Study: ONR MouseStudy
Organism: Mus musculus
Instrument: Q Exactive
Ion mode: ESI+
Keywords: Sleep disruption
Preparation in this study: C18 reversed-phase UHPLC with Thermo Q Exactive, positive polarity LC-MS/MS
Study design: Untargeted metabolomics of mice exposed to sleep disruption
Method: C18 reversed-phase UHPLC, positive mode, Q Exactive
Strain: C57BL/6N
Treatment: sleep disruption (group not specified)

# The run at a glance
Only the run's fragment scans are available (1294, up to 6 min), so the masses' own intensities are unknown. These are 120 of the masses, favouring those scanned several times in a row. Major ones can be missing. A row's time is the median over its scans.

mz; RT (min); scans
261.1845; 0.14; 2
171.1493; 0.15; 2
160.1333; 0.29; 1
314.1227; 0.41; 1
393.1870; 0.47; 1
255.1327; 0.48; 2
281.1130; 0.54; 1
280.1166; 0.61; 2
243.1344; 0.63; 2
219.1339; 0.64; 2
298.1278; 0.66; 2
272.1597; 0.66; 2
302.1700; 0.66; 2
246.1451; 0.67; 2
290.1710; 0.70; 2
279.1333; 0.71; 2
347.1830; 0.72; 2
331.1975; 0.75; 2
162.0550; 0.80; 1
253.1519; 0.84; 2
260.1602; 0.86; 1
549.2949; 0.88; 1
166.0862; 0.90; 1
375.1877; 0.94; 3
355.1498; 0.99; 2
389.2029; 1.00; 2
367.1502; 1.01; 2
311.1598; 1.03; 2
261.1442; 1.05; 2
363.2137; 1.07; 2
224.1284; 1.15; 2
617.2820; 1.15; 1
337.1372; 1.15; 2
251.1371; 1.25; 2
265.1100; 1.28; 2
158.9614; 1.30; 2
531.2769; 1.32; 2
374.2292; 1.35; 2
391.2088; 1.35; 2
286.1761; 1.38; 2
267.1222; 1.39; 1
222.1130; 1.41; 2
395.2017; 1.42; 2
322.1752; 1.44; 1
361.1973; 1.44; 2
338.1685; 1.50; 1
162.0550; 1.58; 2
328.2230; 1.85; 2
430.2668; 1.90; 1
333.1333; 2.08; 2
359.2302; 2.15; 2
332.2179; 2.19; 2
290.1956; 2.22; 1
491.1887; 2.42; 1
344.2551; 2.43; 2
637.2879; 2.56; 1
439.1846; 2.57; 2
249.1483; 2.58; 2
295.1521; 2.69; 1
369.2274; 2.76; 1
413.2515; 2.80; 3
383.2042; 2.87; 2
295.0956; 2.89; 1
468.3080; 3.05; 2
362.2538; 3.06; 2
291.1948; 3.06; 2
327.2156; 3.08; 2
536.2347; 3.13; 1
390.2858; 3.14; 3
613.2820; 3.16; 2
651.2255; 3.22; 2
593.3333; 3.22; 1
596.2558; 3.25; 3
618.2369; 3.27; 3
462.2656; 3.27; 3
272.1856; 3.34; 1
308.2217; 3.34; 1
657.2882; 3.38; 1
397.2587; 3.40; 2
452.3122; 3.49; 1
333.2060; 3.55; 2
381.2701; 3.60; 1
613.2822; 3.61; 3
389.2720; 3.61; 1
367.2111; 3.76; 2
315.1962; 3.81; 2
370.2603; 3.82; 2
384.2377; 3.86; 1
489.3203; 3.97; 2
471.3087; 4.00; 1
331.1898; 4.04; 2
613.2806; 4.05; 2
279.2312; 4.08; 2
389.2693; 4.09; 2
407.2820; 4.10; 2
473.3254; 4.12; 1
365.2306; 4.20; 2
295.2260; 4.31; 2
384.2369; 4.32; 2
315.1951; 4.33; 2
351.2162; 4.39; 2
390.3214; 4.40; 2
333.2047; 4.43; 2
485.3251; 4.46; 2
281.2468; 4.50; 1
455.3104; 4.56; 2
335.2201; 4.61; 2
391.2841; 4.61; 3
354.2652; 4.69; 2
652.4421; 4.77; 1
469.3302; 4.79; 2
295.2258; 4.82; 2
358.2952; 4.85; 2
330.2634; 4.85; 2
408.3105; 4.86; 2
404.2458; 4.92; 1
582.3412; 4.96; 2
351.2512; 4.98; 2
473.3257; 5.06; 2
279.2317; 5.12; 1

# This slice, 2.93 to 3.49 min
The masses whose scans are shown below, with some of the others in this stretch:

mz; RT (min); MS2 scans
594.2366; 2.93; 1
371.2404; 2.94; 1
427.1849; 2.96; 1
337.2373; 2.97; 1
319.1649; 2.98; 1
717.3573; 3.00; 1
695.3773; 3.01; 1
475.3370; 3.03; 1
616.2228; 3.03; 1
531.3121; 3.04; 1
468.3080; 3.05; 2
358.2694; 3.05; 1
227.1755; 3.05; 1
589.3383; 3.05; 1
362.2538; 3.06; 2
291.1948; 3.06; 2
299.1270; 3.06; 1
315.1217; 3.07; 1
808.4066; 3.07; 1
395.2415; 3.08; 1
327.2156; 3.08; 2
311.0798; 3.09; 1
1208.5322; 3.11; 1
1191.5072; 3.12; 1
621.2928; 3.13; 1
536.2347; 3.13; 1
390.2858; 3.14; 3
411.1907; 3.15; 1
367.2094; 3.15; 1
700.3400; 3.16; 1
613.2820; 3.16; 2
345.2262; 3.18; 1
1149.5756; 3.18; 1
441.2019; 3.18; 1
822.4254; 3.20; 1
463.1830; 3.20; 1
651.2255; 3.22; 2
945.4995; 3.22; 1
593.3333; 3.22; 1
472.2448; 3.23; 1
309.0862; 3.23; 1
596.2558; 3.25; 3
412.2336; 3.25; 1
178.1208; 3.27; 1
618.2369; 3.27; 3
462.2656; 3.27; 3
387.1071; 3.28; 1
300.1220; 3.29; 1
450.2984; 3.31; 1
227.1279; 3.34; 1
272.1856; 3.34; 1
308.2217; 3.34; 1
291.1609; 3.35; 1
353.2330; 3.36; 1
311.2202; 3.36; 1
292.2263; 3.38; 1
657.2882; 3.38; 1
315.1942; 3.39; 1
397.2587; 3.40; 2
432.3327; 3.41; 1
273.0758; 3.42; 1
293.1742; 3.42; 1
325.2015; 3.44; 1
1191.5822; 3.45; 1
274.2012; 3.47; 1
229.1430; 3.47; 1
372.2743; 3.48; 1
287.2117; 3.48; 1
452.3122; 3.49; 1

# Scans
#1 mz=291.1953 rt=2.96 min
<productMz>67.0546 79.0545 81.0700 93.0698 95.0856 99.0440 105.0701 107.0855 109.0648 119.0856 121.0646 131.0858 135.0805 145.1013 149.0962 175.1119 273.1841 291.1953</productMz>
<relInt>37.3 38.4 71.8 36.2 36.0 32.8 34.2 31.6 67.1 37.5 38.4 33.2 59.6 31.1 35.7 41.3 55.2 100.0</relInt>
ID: Level 4: C18H27O3+.
Annotated peaks:
  291.1953 = C18H27O3+ (precursor)
  273.1841 = C18H25O2+ (loss of H2O)
  175.1119 = C12H15O+ (loss of C6H12O2)
  149.0962 = C10H13O+ (loss of C8H14O2)
  145.1013 = C11H13+ (loss of C7H14O3)
  135.0805 = C9H11O+ (loss of C9H16O2)
  131.0858 = C10H11+ (loss of C8H16O3)
  121.0646 = C8H9O+ (loss of C10H18O2)
  119.0856 = C9H11+ (loss of C9H16O3)
  109.0648 = C7H9O+ (loss of C11H18O2)
  107.0855 = C8H11+ (loss of C10H16O3)
  105.0701 = C8H9+ (loss of C10H18O3)
  99.0440 = C5H7O2+ (loss of C13H20O)
  95.0856 = C7H11+ (loss of C11H16O3)
  93.0698 = C7H9+ (loss of C11H18O3)
  81.0700 = C6H9+
  79.0545 = C6H7+
  67.0546 = C5H7+

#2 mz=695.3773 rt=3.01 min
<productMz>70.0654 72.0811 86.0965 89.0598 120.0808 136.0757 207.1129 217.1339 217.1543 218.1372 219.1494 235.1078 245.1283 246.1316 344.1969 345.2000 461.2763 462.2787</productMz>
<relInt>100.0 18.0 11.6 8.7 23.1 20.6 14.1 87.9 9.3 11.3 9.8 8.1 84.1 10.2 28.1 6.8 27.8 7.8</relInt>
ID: Ion C36H51N6O8+, likely [M+H]+ of C36H50N6O8; structure open.
Annotated peaks:
  461.2763 = C24H37N4O5+
  344.1969 = C19H26N3O3+
  245.1283 = C14H17N2O2+
  235.1078 = C12H15N2O3+
  219.1494 = C13H19N2O+
  217.1543 = C10H21N2O3+
  217.1339 = C13H17N2O+
  207.1129 = C11H15N2O2+
  136.0757 = C8H10NO+
  120.0808 = C8H10N+
  86.0965 = C5H12N+
  72.0811 = C4H10N+
  70.0654 = C4H8N+
Structure candidates for C36H50N6O8 [M+H]+, most likely first:
  CC(NC(=O)C(N)Cc1ccc(O)cc1)C(=O)N1CCCC1C(=O)NC(Cc1ccccc1)C(=O)NC(C(=O)NC(C(=O)O)C(C)C)C(C)C (in silico): 0.23
  something else: 0.77

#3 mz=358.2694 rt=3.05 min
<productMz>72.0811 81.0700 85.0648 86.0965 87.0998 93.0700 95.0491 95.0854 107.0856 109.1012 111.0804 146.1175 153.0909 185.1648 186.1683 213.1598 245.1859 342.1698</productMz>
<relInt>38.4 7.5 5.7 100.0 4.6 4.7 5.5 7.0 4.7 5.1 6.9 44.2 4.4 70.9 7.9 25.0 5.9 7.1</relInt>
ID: Ion C18H36N3O4+, likely [M+H]+ of C18H35N3O4; structure open. Class: Polypeptides.
Annotated peaks:
  245.1859 = C12H25N2O3+ (loss of C6H11NO)
  213.1598 = C11H21N2O2+ (loss of C7H15NO2)
  185.1648 = C10H21N2O+ (loss of C8H15NO3)
  153.0909 = C9H13O2+
  146.1175 = C7H16NO2+
  111.0804 = C7H11O+
  109.1012 = C8H13+
  107.0856 = C8H11+
  95.0854 = C7H11+
  95.0491 = C6H7O+
  93.0700 = C7H9+
  86.0965 = C5H12N+
  85.0648 = C5H9O+
  81.0700 = C6H9+
  72.0811 = C4H10N+

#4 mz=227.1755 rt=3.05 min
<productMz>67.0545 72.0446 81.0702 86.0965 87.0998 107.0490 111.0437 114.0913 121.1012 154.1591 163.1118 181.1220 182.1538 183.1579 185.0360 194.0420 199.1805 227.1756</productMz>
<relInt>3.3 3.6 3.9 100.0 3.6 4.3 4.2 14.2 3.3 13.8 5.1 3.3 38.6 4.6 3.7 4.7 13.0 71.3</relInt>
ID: Composition C12H23N2O2+; not identified further. Class: Carboxylic acids and derivatives.
Annotated peaks:
  227.1756 = C12H23N2O2+ (precursor)
  199.1805 = C11H23N2O+ (loss of CO)
  182.1538 = C11H20NO+ (loss of CH3NO)
  163.1118 = C11H15O+
  154.1591 = C10H20N+ (loss of C2H3NO2)
  114.0913 = C6H12NO+ (loss of C6H11NO)
  111.0437 = C6H7O2+ (loss of C6H16N2)
  107.0490 = C7H7O+
  86.0965 = C5H12N+ (loss of C7H11NO2)

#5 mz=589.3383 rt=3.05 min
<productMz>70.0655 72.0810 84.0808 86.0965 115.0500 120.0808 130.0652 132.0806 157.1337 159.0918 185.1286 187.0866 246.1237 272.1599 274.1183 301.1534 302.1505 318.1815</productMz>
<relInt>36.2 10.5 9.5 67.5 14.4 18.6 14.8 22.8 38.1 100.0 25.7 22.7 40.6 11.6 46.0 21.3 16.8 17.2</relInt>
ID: Ion C29H45N6O7+, likely [M+H]+ of C29H44N6O7; structure open. Class: Polypeptides.
Annotated peaks:
  318.1815 = C17H24N3O3+
  302.1505 = C16H20N3O3+
  274.1183 = C14H16N3O3+
  272.1599 = C12H22N3O4+
  246.1237 = C13H16N3O2+
  187.0866 = C11H11N2O+
  185.1286 = C9H17N2O2+
  159.0918 = C10H11N2+
  157.1337 = C8H17N2O+
  132.0806 = C9H10N+
  130.0652 = C9H8N+
  120.0808 = C8H10N+
  115.0500 = C4H7N2O2+
  86.0965 = C5H12N+
  84.0808 = C5H10N+
  72.0810 = C4H10N+
  70.0655 = C4H8N+

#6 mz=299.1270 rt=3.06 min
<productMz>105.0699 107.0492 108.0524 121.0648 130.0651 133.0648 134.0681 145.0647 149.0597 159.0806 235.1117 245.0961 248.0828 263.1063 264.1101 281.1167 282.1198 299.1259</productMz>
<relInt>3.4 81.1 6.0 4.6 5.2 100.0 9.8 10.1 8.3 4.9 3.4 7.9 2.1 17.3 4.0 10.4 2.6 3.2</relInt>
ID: Putatively Enterolactone (C18H18O4, [M+H]+): O=C1OCC(Cc2cccc(O)c2)C1Cc1cccc(O)c1. (Lignans, neolignans and related compounds / Furanoid lignans).
Annotated peaks:
  299.1259 = C18H19O4+ (precursor)
  281.1167 = C18H17O3+ (loss of H2O)
  263.1063 = C18H15O2+ (loss of 2 H2O)
  245.0961 = C18H13O+ (loss of 3 H2O)
  235.1117 = C17H15O+ (loss of CH2O2 + H2O)
  159.0806 = C11H11O+ (loss of C7H8O3)
  149.0597 = C9H9O2+ (loss of C9H10O2)
  145.0647 = C10H9O+ (loss of C8H10O3)
  133.0648 = C9H9O+ (loss of C9H10O3)
  121.0648 = C8H9O+ (loss of C10H10O3)
  107.0492 = C7H7O+ from *Cc1cccc(O)c1
  105.0699 = C8H9+ (loss of C10H10O4)

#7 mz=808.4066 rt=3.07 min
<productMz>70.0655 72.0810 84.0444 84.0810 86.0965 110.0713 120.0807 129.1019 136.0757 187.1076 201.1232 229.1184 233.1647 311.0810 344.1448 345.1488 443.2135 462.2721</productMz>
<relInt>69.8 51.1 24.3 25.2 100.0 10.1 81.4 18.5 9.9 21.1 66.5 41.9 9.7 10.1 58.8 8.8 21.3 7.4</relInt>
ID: Ion C37H58N7O13+, likely [M+H]+ of C37H57N7O13; structure open.
Annotated peaks:
  233.1647 = C14H21N2O+
  201.1232 = C9H17N2O3+
  187.1076 = C8H15N2O3+
  136.0757 = C8H10NO+
  129.1019 = C6H13N2O+
  120.0807 = C8H10N+
  110.0713 = C5H8N3+
  86.0965 = C5H12N+
  84.0810 = C5H10N+
  84.0444 = C4H6NO+
  72.0810 = C4H10N+
  70.0655 = C4H8N+

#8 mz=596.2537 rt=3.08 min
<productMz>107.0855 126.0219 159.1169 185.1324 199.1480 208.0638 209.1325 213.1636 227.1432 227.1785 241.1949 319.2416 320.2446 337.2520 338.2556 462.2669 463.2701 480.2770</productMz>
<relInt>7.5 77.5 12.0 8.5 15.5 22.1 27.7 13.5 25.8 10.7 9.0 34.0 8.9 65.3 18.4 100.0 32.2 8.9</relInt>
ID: Tentatively 3-Sulfocholyltaurine, CC(CCC(=O)NCCS(=O)(=O)O)C1CCC2C3C(O)CC4CC(OS(=O)(=O)O)CCC4(C)C3CC(O)C12C or a related isomer (C26H45NO10S2, [M+H]+). Class: Steroids and steroid derivatives.
Annotated peaks:
  480.2770 = C22H42NO10+ (loss of C4H4S2)
  462.2669 = C22H40NO9+ (loss of C4H6OS2)
  337.2520 = C24H33O+
  319.2416 = C24H31+
  241.1949 = C18H25+
  227.1785 = C17H23+
  227.1432 = C16H19O+
  213.1636 = C16H21+
  209.1325 = C16H17+
  208.0638 = C7H14NO4S+
  199.1480 = C15H19+
  185.1324 = C14H17+
  159.1169 = C12H15+
  126.0219 = C2H8NO3S+
  107.0855 = C8H11+
Structure candidates for C26H45NO10S2 [M+H]+, most likely first:
  3-Sulfocholyltaurine, CC(CCC(=O)NCCS(=O)(=O)O)C1CCC2C3C(O)CC4CC(OS(=O)(=O)O)CCC4(C)C3CC(O)C12C: 0.40
  CC(CCC(=O)NCCS(=O)(=O)O)C1CCC2C3C(OS(=O)(=O)O)CC4CC(O)CCC4(C)C3CC(O)C12C: 0.13
  CC(CCC(=O)NCCS(=O)(=O)O)C1CCC2C3C(OS(=O)(=O)O)C(O)C4CC(O)CCC4(C)C3CCC12C: 0.06
  something else: 0.41

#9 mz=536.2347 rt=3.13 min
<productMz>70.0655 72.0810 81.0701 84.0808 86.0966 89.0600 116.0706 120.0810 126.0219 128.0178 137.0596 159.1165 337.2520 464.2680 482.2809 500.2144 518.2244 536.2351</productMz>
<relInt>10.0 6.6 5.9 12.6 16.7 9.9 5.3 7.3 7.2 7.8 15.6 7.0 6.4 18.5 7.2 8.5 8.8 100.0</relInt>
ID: Neutral losses: H2O to 518.2244, 2 H2O to 500.2144. Fragments with one fitting formula: 159.1165 C12H15+, 120.0810 C8H10N+, 116.0706 C5H10NO2+, 89.0600 C4H9O2+, 86.0966 C5H12N+, 84.0808 C5H10N+, 81.0701 C6H9+, 72.0810 C4H10N+, 70.0655 C4H8N+. Possible markers: 120.0810 (phenylalanine immonium), 89.0600 (polyethylene glycol unit), 84.0808 (lysine or pipecolate immonium).

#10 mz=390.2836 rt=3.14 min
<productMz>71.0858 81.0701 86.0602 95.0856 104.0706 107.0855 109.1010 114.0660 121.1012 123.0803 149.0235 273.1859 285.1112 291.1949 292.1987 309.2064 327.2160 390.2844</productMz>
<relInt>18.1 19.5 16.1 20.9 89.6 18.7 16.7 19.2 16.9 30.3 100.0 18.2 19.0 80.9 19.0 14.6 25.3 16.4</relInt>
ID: Tentative composition C20H40NO6+. This scan alone may not settle the call.
Annotated peaks:
  390.2844 = C20H40NO6+ (precursor)
  327.2160 = C18H31O5+
  309.2064 = C18H29O4+
  291.1949 = C18H27O3+
  273.1859 = C18H25O2+
  149.0235 = C8H5O3+
  123.0803 = C8H11O+
  109.1010 = C8H13+
  107.0855 = C8H11+
  95.0856 = C7H11+
  81.0701 = C6H9+
  71.0858 = C5H11+

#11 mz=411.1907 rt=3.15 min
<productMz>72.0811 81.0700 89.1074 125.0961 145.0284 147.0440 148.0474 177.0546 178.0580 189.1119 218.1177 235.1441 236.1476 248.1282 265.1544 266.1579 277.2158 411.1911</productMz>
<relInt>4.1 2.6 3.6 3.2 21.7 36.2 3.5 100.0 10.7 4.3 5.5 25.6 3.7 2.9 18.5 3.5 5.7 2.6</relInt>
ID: [M+H]+ of C23H26N2O5, probably COc1cc(C=CC(=O)NCCCCNC(=O)C=Cc2ccc(O)cc2)ccc1O. Class: Cinnamic acids and derivatives.
Annotated peaks:
  411.1911 = C23H27N2O5+ (precursor)
  265.1544 = C14H21N2O3+ (loss of C9H6O2)
  235.1441 = C13H19N2O2+ from *NCCCCNC(=O)C=Cc1ccc(O)cc1
  218.1177 = C13H16NO2+ from *CCCCNC(=O)C=Cc1ccc(O)cc1
  189.1119 = C9H17O4+
  177.0546 = C10H9O3+ feruloyl acylium
  147.0440 = C9H7O2+ coumaroyl acylium
  145.0284 = C9H5O2+
  72.0811 = C4H10N+
Structure candidates for C23H26N2O5 [M+H]+, most likely first:
  COc1cc(C=CC(=O)NCCCCNC(=O)C=Cc2ccc(O)cc2)ccc1O: 0.71
  Coumaroyl feruloylputrescine, COc1cc(C=CC(=O)N(CCCCN)C(=O)C=Cc2ccc(O)cc2)ccc1O: 0.04
  something else: 0.25

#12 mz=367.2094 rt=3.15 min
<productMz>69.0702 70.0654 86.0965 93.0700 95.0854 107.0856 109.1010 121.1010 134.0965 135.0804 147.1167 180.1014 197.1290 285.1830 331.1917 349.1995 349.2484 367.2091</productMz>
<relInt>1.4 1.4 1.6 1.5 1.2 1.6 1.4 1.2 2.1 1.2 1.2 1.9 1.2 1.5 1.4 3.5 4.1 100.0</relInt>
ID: Neutral losses: H2O to 349.1995. Fragments with one fitting formula: 147.1167 C11H15+, 134.0965 C9H12N+, 109.1010 C8H13+, 107.0856 C8H11+, 95.0854 C7H11+, 93.0700 C7H9+, 86.0965 C5H12N+, 70.0654 C4H8N+, 69.0702 C5H9+. Possible markers: 86.0965 (leucine or isoleucine immonium), 70.0654 (proline immonium).

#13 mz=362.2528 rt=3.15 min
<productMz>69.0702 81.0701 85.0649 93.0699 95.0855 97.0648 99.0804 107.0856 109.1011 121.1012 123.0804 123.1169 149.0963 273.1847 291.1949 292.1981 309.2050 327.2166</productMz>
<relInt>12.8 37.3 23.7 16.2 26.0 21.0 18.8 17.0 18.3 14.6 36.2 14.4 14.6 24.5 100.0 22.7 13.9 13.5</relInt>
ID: Ion C18H36NO6+, likely [M+NH4]+ of C18H32O6; structure open.
Annotated peaks:
  327.2166 = C18H31O5+ (loss of H2O + NH3)
  309.2050 = C18H29O4+ (loss of 2 H2O + NH3)
  291.1949 = C18H27O3+
  273.1847 = C18H25O2+
  149.0963 = C10H13O+
  123.1169 = C9H15+
  123.0804 = C8H11O+
  109.1011 = C8H13+
  107.0856 = C8H11+
  99.0804 = C6H11O+
  97.0648 = C6H9O+
  95.0855 = C7H11+
  93.0699 = C7H9+
  85.0649 = C5H9O+
  81.0701 = C6H9+
  69.0702 = C5H9+
Structure candidates for C18H32O6 [M+NH4]+, most likely first:
  delta14-10-PhytoF, CCC(O)C=CC1OC(C(O)CCCCCCCC(=O)O)CC1O: 0.13
  delta14-9-PhytoF, CCC(O)C=CC(O)C1CC(O)C(CCCCCCCC(=O)O)O1: 0.09
  delta10-13-PhytoF, CCC1OC(C(O)C=CC(O)CCCCCCCC(=O)O)CC1O: 0.04
  FA 18:2+4O, CCC(O)C1CC(O)C(C=CC(O)CCCCCCCC(=O)O)O1: 0.04
  something else: 0.70

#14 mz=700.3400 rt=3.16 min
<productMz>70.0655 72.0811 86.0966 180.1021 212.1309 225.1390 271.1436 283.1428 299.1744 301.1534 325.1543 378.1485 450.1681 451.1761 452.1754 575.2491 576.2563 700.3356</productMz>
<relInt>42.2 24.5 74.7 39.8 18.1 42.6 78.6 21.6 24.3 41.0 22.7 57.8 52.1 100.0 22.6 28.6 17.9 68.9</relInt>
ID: Fragments with one fitting formula: 86.0966 C5H12N+, 72.0811 C4H10N+, 70.0655 C4H8N+. Possible markers: 86.0966 (leucine or isoleucine immonium), 70.0655 (proline immonium).

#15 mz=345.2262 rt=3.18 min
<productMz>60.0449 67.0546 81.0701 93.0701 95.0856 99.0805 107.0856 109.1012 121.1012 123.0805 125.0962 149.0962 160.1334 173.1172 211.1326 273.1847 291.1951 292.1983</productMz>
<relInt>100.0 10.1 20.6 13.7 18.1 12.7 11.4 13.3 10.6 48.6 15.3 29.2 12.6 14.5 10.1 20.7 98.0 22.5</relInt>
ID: Composition C18H33O6+; not identified further.
Annotated peaks:
  291.1951 = C18H27O3+ (loss of 3 H2O)
  273.1847 = C18H25O2+
  211.1326 = C12H19O3+ (loss of C6H14O3)
  173.1172 = C9H17O3+ (loss of C9H16O3)
  149.0962 = C10H13O+
  125.0962 = C8H13O+
  123.0805 = C8H11O+
  109.1012 = C8H13+
  107.0856 = C8H11+
  99.0805 = C6H11O+
  95.0856 = C7H11+
  93.0701 = C7H9+
  81.0701 = C6H9+
  67.0546 = C5H7+

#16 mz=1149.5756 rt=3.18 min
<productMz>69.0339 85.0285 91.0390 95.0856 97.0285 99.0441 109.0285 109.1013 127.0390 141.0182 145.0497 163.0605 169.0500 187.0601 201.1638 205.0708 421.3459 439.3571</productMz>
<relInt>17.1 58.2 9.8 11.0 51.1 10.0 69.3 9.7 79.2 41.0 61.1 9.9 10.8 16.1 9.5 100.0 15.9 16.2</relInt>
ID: Tentatively CC(=O)OC1CC(C)(C)CC2C3=CCC4C5(C)CCC(OC6OC(C(=O)O)C(O)C(OC7OCC(O)C(O)C7OC7OC(CO)C(O)C(O)C7O)C6OC6OC(CO)C(O)C(O)C6O)C(C)(C)C5CCC4(C)C3(C)CC(O)C12CO or a related isomer (C55H88O25, [M+H]+).
Annotated peaks:
  439.3571 = C30H47O2+
  421.3459 = C30H45O+
  205.0708 = C8H13O6+
  201.1638 = C15H21+
  187.0601 = C8H11O5+
  169.0500 = C8H9O4+
  163.0605 = C6H11O5+
  145.0497 = C6H9O4+
  141.0182 = C6H5O4+
  127.0390 = C6H7O3+
  109.1013 = C8H13+
  109.0285 = C6H5O2+
  99.0441 = C5H7O2+
  97.0285 = C5H5O2+
  95.0856 = C7H11+
  91.0390 = C3H7O3+
  85.0285 = C4H5O2+
  69.0339 = C4H5O+

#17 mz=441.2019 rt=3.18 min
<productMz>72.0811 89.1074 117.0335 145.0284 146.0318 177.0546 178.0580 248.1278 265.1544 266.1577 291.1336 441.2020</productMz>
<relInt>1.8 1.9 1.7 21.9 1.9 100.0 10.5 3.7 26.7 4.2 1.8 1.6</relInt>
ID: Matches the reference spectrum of Diferuloyl putrescine. Formula C24H28N2O6, ion [M+H]+, structure COc1cc(C=CC(=O)NCCCCNC(=O)C=Cc2ccc(O)c(OC)c2)ccc1O.
Annotated peaks:
  441.2020 = C24H29N2O6+ (precursor)
  291.1336 = C15H19N2O4+ from *C(=O)NCCCCNC(=O)C=Cc1ccc(O)c(OC)c1
  265.1544 = C14H21N2O3+ from *NCCCCNC(=O)C=Cc1ccc(O)c(OC)c1
  248.1278 = C14H18NO3+ from *CCCCNC(=O)C=Cc1ccc(O)c(OC)c1
  177.0546 = C10H9O3+ feruloyl acylium
  145.0284 = C9H5O2+
  117.0335 = C8H5O+

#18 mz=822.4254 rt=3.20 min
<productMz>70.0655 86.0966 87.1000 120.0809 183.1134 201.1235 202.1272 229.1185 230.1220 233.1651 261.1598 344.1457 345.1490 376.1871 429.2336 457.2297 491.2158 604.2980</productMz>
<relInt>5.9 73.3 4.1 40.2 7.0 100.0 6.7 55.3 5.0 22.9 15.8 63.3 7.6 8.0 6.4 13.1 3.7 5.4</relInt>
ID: Ion C38H60N7O13+, likely [M+H]+ of C38H59N7O13; structure open.
Annotated peaks:
  261.1598 = C15H21N2O2+
  233.1651 = C14H21N2O+
  201.1235 = C9H17N2O3+
  183.1134 = C9H15N2O2+
  120.0809 = C8H10N+
  86.0966 = C5H12N+
  70.0655 = C4H8N+

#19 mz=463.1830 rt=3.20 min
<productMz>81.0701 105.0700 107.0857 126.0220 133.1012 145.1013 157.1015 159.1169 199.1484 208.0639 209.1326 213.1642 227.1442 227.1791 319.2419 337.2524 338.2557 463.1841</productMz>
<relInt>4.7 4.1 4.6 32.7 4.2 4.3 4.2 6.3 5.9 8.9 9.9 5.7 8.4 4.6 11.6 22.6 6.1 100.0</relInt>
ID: Appears at about the same time as scan 17, and the two masses fit one molecule, C24H28N2O6, as [M+H]+ there and [M+Na]+ here. [M+Na]+ of C24H28N2O6; best candidate, uncertain: Diferuloyl putrescine, COc1cc(C=CC(=O)NCCCCNC(=O)C=Cc2ccc(O)c(OC)c2)ccc1O. This scan alone may not settle the call.
Annotated peaks:
  463.1841 = C24H28N2NaO6+ (precursor)
  227.1791 = C17H23+
  227.1442 = C16H19O+
  213.1642 = C16H21+
  209.1326 = C16H17+
  208.0639 = C13H8N2O+•
  199.1484 = C15H19+
  159.1169 = C12H15+
  157.1015 = C12H13+
  145.1013 = C11H13+
  107.0857 = C8H11+
  105.0700 = C8H9+
  81.0701 = C6H9+
Structure candidates for C24H28N2O6 [M+Na]+, most likely first:
  Diferuloyl putrescine, COc1cc(C=CC(=O)NCCCCNC(=O)C=Cc2ccc(O)c(OC)c2)ccc1O: 0.61
  COc1ccc(C=CC(=O)NCCCCNC(=O)C=Cc2ccc(OC)c(O)c2)cc1O: 0.04
  something else: 0.35

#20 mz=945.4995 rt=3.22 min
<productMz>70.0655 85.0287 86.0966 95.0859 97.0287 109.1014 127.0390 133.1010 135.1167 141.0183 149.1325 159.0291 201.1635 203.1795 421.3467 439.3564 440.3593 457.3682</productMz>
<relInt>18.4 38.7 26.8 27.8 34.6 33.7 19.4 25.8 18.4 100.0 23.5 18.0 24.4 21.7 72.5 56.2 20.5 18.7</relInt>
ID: Fragments with one fitting formula: 149.1325 C11H17+, 135.1167 C10H15+, 109.1014 C8H13+, 95.0859 C7H11+, 86.0966 C5H12N+, 85.0287 C4H5O2+, 70.0655 C4H8N+. Possible markers: 86.0966 (leucine or isoleucine immonium), 70.0655 (proline immonium).

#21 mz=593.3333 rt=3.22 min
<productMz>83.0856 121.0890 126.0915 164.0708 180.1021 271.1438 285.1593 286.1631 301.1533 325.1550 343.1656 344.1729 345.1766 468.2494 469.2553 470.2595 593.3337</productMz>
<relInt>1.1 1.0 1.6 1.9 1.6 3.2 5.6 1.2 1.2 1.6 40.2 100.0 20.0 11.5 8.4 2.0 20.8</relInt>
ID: Ion C33H45N4O6+, likely [M+H]+ of C33H44N4O6; structure open.
Annotated peaks:
  593.3337 = C33H45N4O6+ (precursor)
  469.2553 = C28H37O6+ (loss of C5H8N4)
  468.2494 = C26H34N3O5+ (loss of C7H11NO)
  344.1729 = C19H24N2O4+•
  343.1656 = C19H23N2O4+
  285.1593 = C17H21N2O2+
Structure candidates for C33H44N4O6 [M+H]+, most likely first:
  CCC1=C(C)C(Cc2[nH]c(C=C3N=C(CC4NC(=O)C(C)C4CC)C(C)=C3CCC(=O)O)c(CCC(=O)O)c2C)NC1=O (in silico): 0.16
  something else: 0.84

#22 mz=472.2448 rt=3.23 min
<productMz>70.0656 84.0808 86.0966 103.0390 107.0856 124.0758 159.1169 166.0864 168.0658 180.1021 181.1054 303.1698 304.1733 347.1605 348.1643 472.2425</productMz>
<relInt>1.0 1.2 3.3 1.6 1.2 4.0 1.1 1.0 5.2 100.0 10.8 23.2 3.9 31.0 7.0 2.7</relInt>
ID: Tentative composition C25H34N3O6+. The call may need more than this one scan.
Annotated peaks:
  472.2425 = C25H34N3O6+ (precursor)
  347.1605 = C18H23N2O5+ (loss of C7H11NO)
  303.1698 = C17H23N2O3+ (loss of C8H11NO3)
  180.1021 = C10H14NO2+
  168.0658 = C8H10NO3+
  124.0758 = C7H10NO+
Structure candidates for C25H33N3O6 [M+H]+, most likely first:
  O=C(C=Cc1ccc(O)c(O)c1)NCCCCNCCCNC(=O)CCc1ccc(O)c(O)c1: 0.10
  NCCCCN(CCCNC(=O)CCc1ccc(O)c(O)c1)C(=O)C=Cc1ccc(O)c(O)c1 (in silico): 0.03
  something else: 0.87

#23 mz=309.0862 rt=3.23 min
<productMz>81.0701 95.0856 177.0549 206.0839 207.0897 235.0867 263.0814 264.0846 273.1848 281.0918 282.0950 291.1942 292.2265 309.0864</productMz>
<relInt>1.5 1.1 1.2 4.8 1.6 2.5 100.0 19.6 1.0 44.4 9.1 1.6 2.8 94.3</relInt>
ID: [M+H]+ of C17H12N2O4, probably Flazin, O=C(O)c1cc2c([nH]c3ccccc32)c(-c2ccc(CO)o2)n1.
Annotated peaks:
  309.0864 = C17H13N2O4+ (precursor)
  281.0918 = C16H13N2O3+ (loss of CO)
  263.0814 = C16H11N2O2+ (loss of CH2O2)
Structure candidates for C17H12N2O4 [M+H]+, most likely first:
  Flazin, O=C(O)c1cc2c([nH]c3ccccc32)c(-c2ccc(CO)o2)n1: 0.75
  something else: 0.25

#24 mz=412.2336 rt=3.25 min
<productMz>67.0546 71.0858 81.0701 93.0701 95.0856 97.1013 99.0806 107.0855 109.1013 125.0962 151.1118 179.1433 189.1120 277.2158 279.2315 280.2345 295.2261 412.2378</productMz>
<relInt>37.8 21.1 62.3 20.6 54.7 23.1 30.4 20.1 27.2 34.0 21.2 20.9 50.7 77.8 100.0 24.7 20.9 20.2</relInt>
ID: Tentative composition C18H38NO7S+. This scan alone may not settle the call.
Annotated peaks:
  412.2378 = C18H38NO7S+ (precursor)
  189.1120 = C9H17O4+
  179.1433 = C12H19O+
  151.1118 = C10H15O+
  125.0962 = C8H13O+
  109.1013 = C8H13+
  107.0855 = C8H11+
  99.0806 = C6H11O+
  97.1013 = C7H13+
  95.0856 = C7H11+
  93.0701 = C7H9+
  81.0701 = C6H9+
  71.0858 = C5H11+
  67.0546 = C5H7+

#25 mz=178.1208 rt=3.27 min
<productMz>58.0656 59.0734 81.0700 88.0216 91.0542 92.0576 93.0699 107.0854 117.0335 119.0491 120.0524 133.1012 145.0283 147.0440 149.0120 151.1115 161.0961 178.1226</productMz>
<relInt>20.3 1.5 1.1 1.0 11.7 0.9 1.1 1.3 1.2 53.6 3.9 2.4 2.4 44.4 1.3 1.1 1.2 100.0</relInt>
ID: Ion C11H16NO+, likely [M+H]+ of C11H15NO; structure open.
Annotated peaks:
  178.1226 = C11H16NO+ (precursor)
  119.0491 = C8H7O+ (loss of C3H9N)
  91.0542 = C7H7+ (loss of C4H9NO)
  58.0656 = C3H8N+ (loss of C8H8O)

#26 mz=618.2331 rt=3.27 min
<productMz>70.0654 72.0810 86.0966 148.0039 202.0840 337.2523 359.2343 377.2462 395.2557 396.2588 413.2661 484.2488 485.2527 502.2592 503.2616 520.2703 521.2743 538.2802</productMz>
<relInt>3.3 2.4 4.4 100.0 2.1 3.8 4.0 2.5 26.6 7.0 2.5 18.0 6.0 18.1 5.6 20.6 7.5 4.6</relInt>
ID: Elutes with scan 8, and together they fit one molecule, C26H45NO10S2, as [M+H]+ there and [M+Na]+ here. Tentatively 3-Sulfocholyltaurine, CC(CCC(=O)NCCS(=O)(=O)O)C1CCC2C3C(O)CC4CC(OS(=O)(=O)O)CCC4(C)C3CC(O)C12C or a related isomer (C26H45NO10S2, [M+Na]+). Class: Steroids and steroid derivatives.
Annotated peaks:
  538.2802 = C26H45NNaO7S+ (loss of SO3)
  520.2703 = C26H43NNaO6S+ (loss of H2O4S)
  86.0966 = C5H12N+
Structure candidates for C26H45NO10S2 [M+Na]+, most likely first:
  3-Sulfocholyltaurine, CC(CCC(=O)NCCS(=O)(=O)O)C1CCC2C3C(O)CC4CC(OS(=O)(=O)O)CCC4(C)C3CC(O)C12C: 0.14
  CC(CCC(=O)NCCS(=O)(=O)O)C1CCC2C3C(OS(=O)(=O)O)CC4CC(O)CCC4(C)C3CC(O)C12C: 0.09
  CC(CCC(=O)NCCS(=O)(=O)O)C1CCC2C3C(OS(=O)(=O)O)C(O)C4CC(O)CCC4(C)C3CCC12C: 0.07
  something else: 0.70

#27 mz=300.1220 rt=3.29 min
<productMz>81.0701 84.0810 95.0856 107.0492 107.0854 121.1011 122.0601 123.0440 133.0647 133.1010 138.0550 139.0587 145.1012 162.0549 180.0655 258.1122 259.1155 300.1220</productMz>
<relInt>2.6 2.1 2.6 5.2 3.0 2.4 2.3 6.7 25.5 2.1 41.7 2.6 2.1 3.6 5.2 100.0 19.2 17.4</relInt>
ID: Ion C17H18NO4+, likely [M+H]+ of C17H17NO4; structure open.
Annotated peaks:
  300.1220 = C17H18NO4+ (precursor)
  258.1122 = C15H16NO3+ (loss of C2H2O)
  180.0655 = C9H10NO3+ (loss of C8H8O)
  138.0550 = C7H8NO2+ (loss of C10H10O2)
  133.0647 = C9H9O+ (loss of C8H9NO3)
  123.0440 = C7H7O2+ (loss of C10H11NO2)
  107.0492 = C7H7O+ (loss of C10H11NO3)

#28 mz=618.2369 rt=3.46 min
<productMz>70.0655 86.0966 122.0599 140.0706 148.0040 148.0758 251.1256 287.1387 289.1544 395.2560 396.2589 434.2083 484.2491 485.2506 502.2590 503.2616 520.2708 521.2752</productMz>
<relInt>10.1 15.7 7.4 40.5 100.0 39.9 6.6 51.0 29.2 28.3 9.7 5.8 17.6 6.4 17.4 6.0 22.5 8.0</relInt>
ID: This mass peaks at the same time as that of scan 8, and the two masses fit one molecule, C26H45NO10S2, as [M+H]+ there and [M+Na]+ here. So this ion is probably C26H45NNaO10S2+.
Annotated peaks:
  520.2708 = C26H43NNaO6S+ (loss of H2O4S)
  434.2083 = C16H36NO10S+ (loss of C10H9NaS)
  251.1256 = C12H20NaO4+
  148.0758 = C9H10NO+
  140.0706 = C7H10NO2+
  122.0599 = C7H8NO+
  86.0966 = C5H12N+
  70.0655 = C4H8N+

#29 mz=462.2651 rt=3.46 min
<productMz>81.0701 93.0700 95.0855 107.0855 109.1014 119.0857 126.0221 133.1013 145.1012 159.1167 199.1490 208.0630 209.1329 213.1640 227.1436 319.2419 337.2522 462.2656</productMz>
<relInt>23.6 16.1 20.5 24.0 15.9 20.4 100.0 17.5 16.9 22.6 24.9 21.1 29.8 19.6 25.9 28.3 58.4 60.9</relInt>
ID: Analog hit: (((7a,12b)-7,12-dihydroxy-24-oxocholan-24-yl)amino)ethanesulfonic acid | CC(CCC(=O)NCCS(=O)(=O)O)C1CCC2C3C(O)CC4CCCCC4(C)C3CC(O)C12C | [M+H-2H2O]+ | delta -2.0157 | -H2. (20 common, 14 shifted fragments) That gives C26H40NO4S+. The link is tentative.
Annotated peaks:
  462.2656 = C26H40NO4S+ (precursor)
  337.2522 = C24H33O+ (loss of C2H7NO3S)
  319.2419 = C24H31+
  227.1436 = C16H19O+
  213.1640 = C16H21+
  209.1329 = C16H17+
  208.0630 = C7H14NO4S+
  199.1490 = C15H19+
  159.1167 = C12H15+
  145.1012 = C11H13+
  126.0221 = C2H8NO3S+
  119.0857 = C9H11+
  109.1014 = C8H13+
  107.0855 = C8H11+
  95.0855 = C7H11+
  93.0700 = C7H9+
  81.0701 = C6H9+

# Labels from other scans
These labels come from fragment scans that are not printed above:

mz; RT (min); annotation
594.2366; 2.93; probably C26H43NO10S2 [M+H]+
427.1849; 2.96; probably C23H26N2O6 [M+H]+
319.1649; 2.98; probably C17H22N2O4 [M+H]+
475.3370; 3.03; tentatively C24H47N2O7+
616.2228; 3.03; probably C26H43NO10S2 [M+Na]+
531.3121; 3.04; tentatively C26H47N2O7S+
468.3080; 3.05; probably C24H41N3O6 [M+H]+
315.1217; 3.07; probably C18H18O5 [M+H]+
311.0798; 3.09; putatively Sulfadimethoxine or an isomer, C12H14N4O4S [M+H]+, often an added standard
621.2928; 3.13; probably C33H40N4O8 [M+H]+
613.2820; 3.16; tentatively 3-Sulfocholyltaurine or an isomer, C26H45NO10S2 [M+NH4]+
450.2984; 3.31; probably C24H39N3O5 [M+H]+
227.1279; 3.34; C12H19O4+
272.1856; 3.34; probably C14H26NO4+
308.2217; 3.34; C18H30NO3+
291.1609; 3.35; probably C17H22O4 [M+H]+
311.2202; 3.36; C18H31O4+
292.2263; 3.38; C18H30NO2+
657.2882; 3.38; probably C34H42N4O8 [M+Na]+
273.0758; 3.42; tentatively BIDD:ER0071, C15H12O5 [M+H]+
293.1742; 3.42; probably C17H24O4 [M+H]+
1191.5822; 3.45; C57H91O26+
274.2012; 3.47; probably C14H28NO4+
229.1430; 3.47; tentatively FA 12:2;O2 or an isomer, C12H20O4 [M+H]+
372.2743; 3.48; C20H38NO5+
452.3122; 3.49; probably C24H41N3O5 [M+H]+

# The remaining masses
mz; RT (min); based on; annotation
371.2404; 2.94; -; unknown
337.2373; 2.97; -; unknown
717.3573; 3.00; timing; probably [M+Na]+ of the molecule that gives 695.3773 (C36H50N6O8)
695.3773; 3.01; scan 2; probably C36H50N6O8 [M+H]+
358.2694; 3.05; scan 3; probably C18H35N3O4 [M+H]+
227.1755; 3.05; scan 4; C12H23N2O2+
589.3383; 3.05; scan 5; probably C29H44N6O7 [M+H]+
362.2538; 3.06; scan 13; probably C18H32O6 [M+NH4]+
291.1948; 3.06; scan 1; C18H27O3+
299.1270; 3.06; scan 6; putatively Enterolactone, C18H18O4 [M+H]+
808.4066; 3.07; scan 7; probably C37H57N7O13 [M+H]+
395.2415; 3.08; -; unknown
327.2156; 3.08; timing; probably [M+H-H2O]+ of the molecule that gives 362.2538 (C18H32O6)
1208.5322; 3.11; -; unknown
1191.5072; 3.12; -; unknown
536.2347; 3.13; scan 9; unknown
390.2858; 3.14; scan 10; tentatively C20H40NO6+
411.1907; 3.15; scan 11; likely COc1cc(C=CC(=O)NCCCCNC(=O)C=Cc2ccc(O)cc2)ccc1O, C23H26N2O5 [M+H]+
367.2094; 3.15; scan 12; unknown
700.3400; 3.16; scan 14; unknown
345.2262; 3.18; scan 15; C18H33O6+
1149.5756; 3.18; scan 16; tentatively CC(=O)OC1CC(C)(C)CC2C3=CCC4C5(C)CCC(OC6OC(C(=O)O)C(O)C(OC7OCC(O)C(O)C7OC7OC(CO)C(O)C(O)C7O)C6OC6OC(CO)C(O)C(O)C6O)C(C)(C)C5CCC4(C)C3(C)CC(O)C12CO or an isomer, C55H88O25 [M+H]+
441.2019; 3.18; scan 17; putatively Diferuloyl putrescine, C24H28N2O6 [M+H]+
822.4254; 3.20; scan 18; probably C38H59N7O13 [M+H]+
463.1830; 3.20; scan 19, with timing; probably [M+Na]+ of the molecule that gives 441.2019 (putatively Diferuloyl putrescine)
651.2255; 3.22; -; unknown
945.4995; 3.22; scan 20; unknown
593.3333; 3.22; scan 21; probably C33H44N4O6 [M+H]+
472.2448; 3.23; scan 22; tentatively C25H34N3O6+
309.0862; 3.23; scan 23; likely Flazin, C17H12N2O4 [M+H]+
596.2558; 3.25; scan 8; tentatively 3-Sulfocholyltaurine or an isomer, C26H45NO10S2 [M+H]+
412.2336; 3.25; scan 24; tentatively C18H38NO7S+
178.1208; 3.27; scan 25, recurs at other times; probably C11H15NO [M+H]+ (perhaps background, or a peak's tail)
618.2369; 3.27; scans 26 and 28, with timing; probably [M+Na]+ of the molecule that gives 596.2558 (tentatively 3-Sulfocholyltaurine or an isomer)
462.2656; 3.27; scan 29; C26H40NO4S+
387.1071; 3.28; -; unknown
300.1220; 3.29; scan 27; probably C17H17NO4 [M+H]+
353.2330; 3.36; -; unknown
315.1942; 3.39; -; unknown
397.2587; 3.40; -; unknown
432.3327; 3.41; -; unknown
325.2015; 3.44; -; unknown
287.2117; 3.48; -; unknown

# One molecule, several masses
- At 3.01 min, 2 masses probably come from one molecule, C36H50N6O8: 695.3773 [M+H]+ and 717.3573 [M+Na]+.
- At 3.06 min, 2 masses probably come from one molecule, C18H32O6: 362.2538 [M+NH4]+ and 327.2156 [M+H-H2O]+.
- At 3.18 min, 2 masses probably come from one molecule, putatively Diferuloyl putrescine (C24H28N2O6): 441.2019 [M+H]+ and 463.1830 [M+Na]+.
- At 3.25 min, 2 masses probably come from one molecule, tentatively 3-Sulfocholyltaurine or an isomer (C26H45NO10S2): 596.2558 [M+H]+ and 618.2369 [M+Na]+.